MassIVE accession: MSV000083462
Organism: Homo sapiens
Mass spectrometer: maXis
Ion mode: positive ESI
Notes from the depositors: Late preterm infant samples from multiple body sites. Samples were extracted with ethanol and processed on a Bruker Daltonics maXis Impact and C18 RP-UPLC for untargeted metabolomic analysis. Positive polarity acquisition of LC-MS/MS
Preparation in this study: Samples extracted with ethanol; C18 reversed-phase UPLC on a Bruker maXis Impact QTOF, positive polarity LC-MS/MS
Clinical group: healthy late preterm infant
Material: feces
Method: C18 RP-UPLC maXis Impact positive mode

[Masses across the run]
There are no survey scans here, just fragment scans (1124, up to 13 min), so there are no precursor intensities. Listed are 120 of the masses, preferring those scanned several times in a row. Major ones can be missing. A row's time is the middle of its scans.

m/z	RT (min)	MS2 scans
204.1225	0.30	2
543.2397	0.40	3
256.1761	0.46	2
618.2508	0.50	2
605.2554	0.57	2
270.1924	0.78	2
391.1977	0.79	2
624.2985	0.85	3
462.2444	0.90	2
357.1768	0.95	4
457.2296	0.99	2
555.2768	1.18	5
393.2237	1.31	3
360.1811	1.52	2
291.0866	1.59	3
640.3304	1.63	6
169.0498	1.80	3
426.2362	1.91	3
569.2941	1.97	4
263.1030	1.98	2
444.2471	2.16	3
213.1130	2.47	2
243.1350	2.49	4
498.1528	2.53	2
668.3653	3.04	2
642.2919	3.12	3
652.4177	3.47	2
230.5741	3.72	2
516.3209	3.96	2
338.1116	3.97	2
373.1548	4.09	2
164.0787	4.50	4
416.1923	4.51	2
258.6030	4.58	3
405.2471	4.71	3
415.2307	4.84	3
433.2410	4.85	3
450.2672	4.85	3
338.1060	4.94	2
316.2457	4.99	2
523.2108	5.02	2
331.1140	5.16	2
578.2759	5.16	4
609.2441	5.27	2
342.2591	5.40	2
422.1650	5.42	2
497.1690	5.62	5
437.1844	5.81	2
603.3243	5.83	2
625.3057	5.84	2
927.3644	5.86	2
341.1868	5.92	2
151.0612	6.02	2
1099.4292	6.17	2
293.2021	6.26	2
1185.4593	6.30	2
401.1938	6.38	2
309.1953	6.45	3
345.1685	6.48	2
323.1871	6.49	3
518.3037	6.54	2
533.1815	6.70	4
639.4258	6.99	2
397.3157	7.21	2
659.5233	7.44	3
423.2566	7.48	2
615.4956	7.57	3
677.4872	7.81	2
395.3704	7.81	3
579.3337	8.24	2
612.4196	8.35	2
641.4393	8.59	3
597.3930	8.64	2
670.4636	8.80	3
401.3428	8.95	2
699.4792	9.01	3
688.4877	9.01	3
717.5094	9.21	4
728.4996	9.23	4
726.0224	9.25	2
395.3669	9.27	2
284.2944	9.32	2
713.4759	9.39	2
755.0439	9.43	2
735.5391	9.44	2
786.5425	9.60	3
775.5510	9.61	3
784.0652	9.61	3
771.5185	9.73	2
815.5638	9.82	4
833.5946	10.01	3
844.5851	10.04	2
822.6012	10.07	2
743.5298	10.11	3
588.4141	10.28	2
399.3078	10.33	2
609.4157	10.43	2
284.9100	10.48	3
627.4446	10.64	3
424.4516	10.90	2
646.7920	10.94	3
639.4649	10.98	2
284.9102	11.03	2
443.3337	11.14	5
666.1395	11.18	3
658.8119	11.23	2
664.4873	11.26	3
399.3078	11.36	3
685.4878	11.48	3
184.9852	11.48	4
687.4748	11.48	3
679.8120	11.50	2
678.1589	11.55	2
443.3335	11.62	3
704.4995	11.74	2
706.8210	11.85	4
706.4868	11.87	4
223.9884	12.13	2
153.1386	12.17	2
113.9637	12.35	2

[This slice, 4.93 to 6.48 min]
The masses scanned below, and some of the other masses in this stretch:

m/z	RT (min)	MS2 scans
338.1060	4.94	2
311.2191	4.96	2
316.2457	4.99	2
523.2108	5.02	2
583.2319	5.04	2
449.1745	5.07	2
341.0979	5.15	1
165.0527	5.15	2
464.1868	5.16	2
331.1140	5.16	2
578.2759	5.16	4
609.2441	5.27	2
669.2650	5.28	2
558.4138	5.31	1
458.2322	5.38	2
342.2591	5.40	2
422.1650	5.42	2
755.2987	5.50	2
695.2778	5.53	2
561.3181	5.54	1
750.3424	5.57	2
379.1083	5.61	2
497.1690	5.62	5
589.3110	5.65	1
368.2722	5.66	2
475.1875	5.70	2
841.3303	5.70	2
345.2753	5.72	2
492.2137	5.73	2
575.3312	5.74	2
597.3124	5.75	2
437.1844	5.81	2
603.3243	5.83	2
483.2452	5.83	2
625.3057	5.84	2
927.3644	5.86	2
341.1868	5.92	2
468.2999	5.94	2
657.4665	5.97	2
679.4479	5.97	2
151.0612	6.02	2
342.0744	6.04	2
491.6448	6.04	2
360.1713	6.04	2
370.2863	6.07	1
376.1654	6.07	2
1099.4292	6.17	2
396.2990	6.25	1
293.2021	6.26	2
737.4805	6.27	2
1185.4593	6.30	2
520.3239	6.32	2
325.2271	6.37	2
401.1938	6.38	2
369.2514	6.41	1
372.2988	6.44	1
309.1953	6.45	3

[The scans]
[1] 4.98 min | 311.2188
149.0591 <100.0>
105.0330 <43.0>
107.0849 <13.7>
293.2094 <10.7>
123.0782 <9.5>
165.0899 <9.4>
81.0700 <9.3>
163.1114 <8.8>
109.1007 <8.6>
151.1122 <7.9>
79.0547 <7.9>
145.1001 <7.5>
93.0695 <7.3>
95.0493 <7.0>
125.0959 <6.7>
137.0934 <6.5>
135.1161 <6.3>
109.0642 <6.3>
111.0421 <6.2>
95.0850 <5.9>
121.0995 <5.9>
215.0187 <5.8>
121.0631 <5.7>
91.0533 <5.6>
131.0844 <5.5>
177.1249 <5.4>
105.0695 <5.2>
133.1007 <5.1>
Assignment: The ion is C18H31O4+. (p = 0.99).
Annotated peaks:
  79.0547 C6H7+
  81.0700 C6H9+
  91.0533 C7H7+
  93.0695 C7H9+
  95.0493 C6H7O+
  95.0850 C7H11+
  105.0330 C7H5O+
  105.0695 C8H9+
  107.0849 C8H11+
  109.0642 C7H9O+
  109.1007 C8H13+
  125.0959 C8H13O+
  131.0844 C10H11+
  133.1007 C10H13+
  135.1161 C10H15+
  145.1001 C11H13+
  149.0591 C9H9O2+
  151.1122 C10H15O+
  163.1114 C11H15O+
  165.0899 C10H13O2+
  293.2094 C18H29O3+ loss of H2O

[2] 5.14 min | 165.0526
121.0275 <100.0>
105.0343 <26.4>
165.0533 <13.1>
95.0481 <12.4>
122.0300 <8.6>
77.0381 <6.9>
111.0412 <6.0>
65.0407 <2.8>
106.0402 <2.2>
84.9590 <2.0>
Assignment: The ion is C9H9O3+. (p = 0.99).
Annotated peaks:
  77.0381 C6H5+ loss of C3H4O3
  95.0481 C6H7O+ loss of C3H2O2
  105.0343 C7H5O+ loss of C2H4O2
  121.0275 C7H5O2+ loss of C2H4O
  165.0533 C9H9O3+ precursor

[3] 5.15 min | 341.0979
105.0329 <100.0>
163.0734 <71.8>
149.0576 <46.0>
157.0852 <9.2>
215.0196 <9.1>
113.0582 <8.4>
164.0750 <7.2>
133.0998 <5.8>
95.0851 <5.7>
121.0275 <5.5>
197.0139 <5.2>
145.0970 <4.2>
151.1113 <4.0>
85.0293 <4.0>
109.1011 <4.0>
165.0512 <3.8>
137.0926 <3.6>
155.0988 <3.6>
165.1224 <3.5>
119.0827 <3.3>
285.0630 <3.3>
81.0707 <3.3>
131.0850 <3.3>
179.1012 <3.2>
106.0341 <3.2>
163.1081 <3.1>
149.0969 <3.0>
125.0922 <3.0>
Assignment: Candidate ion formulas, none certain: C14H17N2O8+ 0.60. The first would be C14H16N2O8 as [M+H]+. Under C14H17N2O8+: assigned ions: 215.0196 C8H7O7+, 163.0734 C5H11N2O4+, 157.0852 C8H13O3+, 151.1113 C10H15O+, 149.0576 C4H9N2O4+, 145.0970 C6H13N2O2+, 133.0998 C10H13+, 121.0275 C7H5O2+, 113.0582 C6H9O2+, 105.0329 C7H5O+, 95.0851 C7H11+.

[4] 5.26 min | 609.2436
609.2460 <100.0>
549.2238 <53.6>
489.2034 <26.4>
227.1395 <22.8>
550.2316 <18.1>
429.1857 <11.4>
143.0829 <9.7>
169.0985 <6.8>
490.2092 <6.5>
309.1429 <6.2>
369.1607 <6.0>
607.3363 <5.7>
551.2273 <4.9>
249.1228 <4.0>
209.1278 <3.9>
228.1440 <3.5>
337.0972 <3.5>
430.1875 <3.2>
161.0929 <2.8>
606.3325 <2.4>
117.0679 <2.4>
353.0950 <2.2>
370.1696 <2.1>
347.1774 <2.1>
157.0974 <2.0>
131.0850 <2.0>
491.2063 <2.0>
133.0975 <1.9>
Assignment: Likely formula C28H42O13 ([M+Na]+, ion C28H42NaO13+).

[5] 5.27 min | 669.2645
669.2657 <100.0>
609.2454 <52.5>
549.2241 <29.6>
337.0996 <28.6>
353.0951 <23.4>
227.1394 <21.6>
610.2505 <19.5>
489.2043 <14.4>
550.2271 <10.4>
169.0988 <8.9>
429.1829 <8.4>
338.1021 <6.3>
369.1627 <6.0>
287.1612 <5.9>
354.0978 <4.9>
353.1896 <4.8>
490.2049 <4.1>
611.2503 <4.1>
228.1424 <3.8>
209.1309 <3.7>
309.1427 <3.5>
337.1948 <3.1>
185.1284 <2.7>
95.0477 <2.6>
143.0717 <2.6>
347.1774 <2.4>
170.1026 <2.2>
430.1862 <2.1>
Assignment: Mass differences fit C2H4O2 to 609.2454, C6H12O6 to 489.2043.

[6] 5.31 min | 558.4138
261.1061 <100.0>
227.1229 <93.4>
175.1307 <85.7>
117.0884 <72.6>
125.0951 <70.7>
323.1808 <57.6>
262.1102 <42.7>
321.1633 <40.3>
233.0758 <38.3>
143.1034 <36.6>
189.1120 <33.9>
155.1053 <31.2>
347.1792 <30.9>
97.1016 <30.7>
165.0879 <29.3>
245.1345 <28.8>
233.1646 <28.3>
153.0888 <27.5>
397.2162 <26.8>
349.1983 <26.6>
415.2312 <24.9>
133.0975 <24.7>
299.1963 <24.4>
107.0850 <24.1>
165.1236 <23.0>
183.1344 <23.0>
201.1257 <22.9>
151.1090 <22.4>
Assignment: Level 4: C28H50F3N7O | [M+H]+.
Annotated peaks:
  97.1016 C7H13+
  107.0850 C8H11+
  189.1120 C10H13N4+
  233.1646 C14H21N2O+
  321.1633 C12H20F3N6O+
  323.1808 C12H22F3N6O+
  347.1792 C14H22F3N6O+
  349.1983 C14H24F3N6O+

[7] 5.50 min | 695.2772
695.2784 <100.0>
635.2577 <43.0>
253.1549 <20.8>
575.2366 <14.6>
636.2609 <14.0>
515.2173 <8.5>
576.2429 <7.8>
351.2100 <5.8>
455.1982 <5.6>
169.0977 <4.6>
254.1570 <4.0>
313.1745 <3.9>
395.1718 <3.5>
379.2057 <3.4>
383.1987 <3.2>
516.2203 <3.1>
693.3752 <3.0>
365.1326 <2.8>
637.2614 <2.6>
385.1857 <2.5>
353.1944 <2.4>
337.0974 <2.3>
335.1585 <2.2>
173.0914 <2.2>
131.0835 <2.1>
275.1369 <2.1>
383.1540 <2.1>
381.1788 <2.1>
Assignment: Mass differences fit C2H4O2 to 635.2577, C6H12O6 to 515.2173.

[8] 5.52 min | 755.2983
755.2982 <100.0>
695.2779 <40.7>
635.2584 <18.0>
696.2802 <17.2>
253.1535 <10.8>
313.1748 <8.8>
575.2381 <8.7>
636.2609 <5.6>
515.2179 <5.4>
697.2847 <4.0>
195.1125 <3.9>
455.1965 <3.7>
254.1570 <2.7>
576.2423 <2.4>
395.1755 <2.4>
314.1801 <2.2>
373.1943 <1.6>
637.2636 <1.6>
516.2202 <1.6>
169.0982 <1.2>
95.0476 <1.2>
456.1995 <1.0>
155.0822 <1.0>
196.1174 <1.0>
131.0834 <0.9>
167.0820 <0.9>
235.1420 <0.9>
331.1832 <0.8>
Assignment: Mass differences fit C2H4O2 to 695.2779, C6H12O6 to 575.2381.

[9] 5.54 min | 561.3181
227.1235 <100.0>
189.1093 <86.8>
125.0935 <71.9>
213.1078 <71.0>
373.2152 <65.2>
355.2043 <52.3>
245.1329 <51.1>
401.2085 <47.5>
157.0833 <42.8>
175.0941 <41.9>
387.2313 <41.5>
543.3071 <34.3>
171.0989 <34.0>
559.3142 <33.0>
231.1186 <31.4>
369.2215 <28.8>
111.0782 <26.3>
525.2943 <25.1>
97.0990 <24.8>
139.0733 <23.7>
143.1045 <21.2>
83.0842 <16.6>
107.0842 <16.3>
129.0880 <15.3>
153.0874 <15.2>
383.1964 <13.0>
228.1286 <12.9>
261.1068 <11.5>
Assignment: Ion formula probably C33H46NaO6+. This ion alone may not settle the call. (p = 0.53).
Annotated peaks:
  83.0842 C6H11+
  111.0782 C5H12NaO+
  125.0935 C6H14NaO+
  139.0733 C6H12NaO2+
  153.0874 C7H14NaO2+
  157.0833 C6H14NaO3+
  171.0989 C7H16NaO3+
  227.1235 C10H20NaO4+
  355.2043 C24H28NaO+
  383.1964 C25H28NaO2+
  401.2085 C25H30NaO3+
  543.3071 C33H44NaO5+ loss of H2O

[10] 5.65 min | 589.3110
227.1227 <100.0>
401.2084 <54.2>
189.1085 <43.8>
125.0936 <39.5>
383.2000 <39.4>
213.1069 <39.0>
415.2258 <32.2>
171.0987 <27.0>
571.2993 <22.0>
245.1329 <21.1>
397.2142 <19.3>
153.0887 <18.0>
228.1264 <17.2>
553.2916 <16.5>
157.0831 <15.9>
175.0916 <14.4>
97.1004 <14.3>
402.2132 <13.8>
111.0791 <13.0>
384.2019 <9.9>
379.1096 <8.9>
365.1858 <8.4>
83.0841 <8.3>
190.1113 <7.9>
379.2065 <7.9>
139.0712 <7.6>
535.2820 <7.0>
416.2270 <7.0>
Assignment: Mass differences fit H2O to 571.2993, 2 H2O to 553.2916. By mass alone: 97.1004 C7H13+, 83.0841 C6H11+.

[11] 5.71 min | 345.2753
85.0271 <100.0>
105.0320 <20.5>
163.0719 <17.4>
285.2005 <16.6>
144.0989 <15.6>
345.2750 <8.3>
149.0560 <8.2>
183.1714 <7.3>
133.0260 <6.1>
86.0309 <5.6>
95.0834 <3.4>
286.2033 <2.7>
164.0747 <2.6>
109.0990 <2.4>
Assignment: Candidate ion formulas, none certain: C18H37N2O4+ 0.19.

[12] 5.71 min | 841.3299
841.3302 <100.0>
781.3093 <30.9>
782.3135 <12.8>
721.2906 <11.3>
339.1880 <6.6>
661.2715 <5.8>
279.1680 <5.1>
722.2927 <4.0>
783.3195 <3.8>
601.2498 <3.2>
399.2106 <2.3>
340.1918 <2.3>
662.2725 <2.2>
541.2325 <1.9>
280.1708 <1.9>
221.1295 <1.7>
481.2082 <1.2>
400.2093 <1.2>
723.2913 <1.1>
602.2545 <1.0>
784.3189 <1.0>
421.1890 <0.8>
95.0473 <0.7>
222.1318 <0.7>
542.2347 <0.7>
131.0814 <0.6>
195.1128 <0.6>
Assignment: Mass differences fit C2H4O2 to 781.3093, C6H12O6 to 661.2715. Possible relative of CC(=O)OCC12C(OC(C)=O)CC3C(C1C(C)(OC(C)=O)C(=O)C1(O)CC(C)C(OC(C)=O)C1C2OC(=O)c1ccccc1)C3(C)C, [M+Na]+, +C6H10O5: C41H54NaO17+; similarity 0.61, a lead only.

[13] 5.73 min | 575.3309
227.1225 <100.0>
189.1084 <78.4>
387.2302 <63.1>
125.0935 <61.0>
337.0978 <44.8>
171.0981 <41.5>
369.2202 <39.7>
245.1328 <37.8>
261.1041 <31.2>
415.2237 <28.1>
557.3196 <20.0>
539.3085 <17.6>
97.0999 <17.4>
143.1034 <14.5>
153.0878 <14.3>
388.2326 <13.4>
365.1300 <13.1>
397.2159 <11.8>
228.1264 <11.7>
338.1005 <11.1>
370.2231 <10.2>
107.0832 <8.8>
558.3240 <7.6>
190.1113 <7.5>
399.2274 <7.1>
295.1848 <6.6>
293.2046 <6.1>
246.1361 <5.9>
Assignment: Mass differences fit H2O to 557.3196, 2 H2O to 539.3085. By mass alone: 97.0999 C7H13+.

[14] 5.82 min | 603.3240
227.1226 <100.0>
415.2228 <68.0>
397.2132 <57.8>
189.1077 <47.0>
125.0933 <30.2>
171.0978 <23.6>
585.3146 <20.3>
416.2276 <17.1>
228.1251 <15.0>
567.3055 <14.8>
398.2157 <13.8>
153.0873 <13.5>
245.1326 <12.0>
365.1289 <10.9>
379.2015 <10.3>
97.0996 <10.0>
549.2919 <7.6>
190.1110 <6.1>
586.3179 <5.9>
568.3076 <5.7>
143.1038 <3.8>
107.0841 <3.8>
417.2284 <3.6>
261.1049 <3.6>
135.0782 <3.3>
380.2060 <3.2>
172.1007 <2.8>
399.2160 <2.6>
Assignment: Mass differences fit H2O to 585.3146, 2 H2O to 567.3055. By mass alone: 97.0996 C7H13+.

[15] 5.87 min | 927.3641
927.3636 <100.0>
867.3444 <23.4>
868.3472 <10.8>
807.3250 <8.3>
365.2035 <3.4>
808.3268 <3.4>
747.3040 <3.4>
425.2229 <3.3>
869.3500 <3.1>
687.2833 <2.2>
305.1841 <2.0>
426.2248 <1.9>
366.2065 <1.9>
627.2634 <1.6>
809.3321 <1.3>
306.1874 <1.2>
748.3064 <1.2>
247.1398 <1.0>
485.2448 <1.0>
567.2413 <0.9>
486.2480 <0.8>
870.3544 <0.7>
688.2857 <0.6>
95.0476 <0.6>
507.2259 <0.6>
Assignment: Mass differences fit C2H4O2 to 867.3444, C6H12O6 to 747.3040.

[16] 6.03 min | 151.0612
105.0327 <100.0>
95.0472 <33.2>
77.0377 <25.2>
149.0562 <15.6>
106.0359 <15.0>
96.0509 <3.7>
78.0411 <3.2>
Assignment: Likely formula C6H6N4O ([M+H]+, ion C6H7N4O+). A better scan would help confirm this. (p = 0.84)

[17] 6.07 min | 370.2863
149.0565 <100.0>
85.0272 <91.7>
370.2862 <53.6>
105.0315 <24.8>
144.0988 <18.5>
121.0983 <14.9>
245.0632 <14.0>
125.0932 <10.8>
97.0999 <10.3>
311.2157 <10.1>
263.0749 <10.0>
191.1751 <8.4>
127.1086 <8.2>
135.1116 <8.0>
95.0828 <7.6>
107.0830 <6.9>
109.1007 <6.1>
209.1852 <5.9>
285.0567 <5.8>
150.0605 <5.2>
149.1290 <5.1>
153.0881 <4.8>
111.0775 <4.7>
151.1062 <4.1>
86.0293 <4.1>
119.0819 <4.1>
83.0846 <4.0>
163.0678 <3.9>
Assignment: Mass differences fit C3H9N to 311.2157. By mass alone: 135.1116 C5H15N2O2+, 97.0999 C7H13+.

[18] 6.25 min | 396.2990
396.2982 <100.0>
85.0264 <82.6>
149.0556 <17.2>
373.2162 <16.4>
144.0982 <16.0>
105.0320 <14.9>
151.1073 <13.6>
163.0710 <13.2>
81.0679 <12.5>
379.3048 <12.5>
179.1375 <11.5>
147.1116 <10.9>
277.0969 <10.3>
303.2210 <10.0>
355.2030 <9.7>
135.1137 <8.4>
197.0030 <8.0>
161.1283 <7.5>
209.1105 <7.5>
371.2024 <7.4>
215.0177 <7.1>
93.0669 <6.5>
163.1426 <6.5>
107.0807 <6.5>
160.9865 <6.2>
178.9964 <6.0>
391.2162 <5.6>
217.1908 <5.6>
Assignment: By mass alone: 147.1116 C6H15N2O2+.

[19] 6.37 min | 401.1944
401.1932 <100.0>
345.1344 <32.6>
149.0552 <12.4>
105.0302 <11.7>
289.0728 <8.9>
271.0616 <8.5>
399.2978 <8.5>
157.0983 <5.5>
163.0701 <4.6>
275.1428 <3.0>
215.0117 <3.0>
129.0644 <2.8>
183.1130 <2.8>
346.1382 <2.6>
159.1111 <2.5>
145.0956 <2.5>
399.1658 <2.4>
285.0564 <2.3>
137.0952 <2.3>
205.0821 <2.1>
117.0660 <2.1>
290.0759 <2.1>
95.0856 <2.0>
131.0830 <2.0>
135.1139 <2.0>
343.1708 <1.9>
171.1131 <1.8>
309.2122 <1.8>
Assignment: Ion formula probably C21H30NaO6+. (p = 0.57).
Annotated peaks:
  95.0856 C7H11+
  105.0302 C5H6NaO+
  205.0821 C10H14NaO3+
  271.0616 C13H12NaO5+
  345.1344 C17H22NaO6+ loss of C4H8
  401.1932 C21H30NaO6+ precursor

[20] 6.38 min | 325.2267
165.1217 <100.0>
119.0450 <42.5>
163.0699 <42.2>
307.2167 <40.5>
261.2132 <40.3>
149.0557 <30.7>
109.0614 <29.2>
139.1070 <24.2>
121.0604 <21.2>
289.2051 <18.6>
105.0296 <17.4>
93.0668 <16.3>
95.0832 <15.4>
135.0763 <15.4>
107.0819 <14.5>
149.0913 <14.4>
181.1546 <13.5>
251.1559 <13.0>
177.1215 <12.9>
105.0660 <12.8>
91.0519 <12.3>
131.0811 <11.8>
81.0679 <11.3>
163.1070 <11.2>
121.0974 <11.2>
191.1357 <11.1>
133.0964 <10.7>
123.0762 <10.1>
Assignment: Mass differences fit H2O to 307.2167, 2 H2O to 289.2051, CH2O2 + H2O to 261.2132.

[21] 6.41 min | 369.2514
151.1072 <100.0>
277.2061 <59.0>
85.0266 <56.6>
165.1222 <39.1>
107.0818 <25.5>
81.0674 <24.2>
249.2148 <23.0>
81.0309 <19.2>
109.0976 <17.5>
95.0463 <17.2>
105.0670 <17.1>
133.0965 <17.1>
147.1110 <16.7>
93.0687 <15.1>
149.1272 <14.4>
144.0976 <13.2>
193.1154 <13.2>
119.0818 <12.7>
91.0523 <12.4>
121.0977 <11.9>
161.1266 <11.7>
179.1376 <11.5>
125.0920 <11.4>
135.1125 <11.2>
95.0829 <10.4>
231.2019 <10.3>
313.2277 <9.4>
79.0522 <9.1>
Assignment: By mass alone: 165.1222 C6H17N2O3+, 149.1272 C6H17N2O2+. Candidate ion formulas, none certain: C18H33N4O4+ 0.09.

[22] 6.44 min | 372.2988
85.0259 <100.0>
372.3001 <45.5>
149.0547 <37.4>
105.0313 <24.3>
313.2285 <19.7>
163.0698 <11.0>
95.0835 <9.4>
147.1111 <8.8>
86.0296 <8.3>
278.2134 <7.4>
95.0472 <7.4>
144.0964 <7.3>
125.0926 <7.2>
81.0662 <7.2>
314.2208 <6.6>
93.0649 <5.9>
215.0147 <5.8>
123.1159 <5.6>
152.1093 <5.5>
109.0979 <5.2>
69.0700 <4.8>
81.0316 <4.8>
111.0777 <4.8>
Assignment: Mass differences fit C3H9N to 313.2285. By mass alone: 152.1093 C9H14NO+.

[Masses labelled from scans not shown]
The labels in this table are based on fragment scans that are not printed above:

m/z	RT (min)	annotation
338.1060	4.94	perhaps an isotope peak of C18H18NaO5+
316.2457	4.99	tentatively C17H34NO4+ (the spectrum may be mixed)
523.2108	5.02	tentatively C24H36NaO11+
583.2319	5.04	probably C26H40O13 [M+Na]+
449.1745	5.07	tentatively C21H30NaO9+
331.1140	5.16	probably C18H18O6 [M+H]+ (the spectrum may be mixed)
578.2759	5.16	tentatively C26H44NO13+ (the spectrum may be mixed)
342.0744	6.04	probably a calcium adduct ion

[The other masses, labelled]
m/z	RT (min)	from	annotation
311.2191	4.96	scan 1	C18H31O4+
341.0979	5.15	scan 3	not assigned
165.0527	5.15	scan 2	C9H9O3+
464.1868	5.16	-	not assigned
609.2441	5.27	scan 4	probably C28H42O13 [M+Na]+
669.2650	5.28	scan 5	not assigned
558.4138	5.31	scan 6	probably C28H50F3N7O [M+H]+
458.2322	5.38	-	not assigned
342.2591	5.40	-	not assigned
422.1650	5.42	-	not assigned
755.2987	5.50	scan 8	not assigned
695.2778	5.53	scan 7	not assigned
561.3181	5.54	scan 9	tentatively C33H46NaO6+
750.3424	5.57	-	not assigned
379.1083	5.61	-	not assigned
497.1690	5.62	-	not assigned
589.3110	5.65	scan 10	not assigned
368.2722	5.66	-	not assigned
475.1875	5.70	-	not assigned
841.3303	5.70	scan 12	not assigned
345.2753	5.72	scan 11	not assigned
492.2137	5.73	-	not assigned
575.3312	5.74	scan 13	not assigned
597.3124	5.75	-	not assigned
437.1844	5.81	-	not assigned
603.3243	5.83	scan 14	not assigned
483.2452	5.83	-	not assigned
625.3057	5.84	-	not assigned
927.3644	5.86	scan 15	not assigned
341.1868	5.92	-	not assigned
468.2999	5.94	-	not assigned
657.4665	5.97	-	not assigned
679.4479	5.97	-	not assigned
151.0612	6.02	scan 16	probably C6H6N4O [M+H]+
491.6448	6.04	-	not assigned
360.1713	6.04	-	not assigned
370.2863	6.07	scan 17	not assigned
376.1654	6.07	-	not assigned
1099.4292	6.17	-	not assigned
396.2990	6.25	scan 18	not assigned
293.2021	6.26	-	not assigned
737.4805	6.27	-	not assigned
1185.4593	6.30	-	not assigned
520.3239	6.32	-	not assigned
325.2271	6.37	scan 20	not assigned
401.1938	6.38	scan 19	tentatively C21H30NaO6+
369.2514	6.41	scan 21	not assigned
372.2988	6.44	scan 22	not assigned
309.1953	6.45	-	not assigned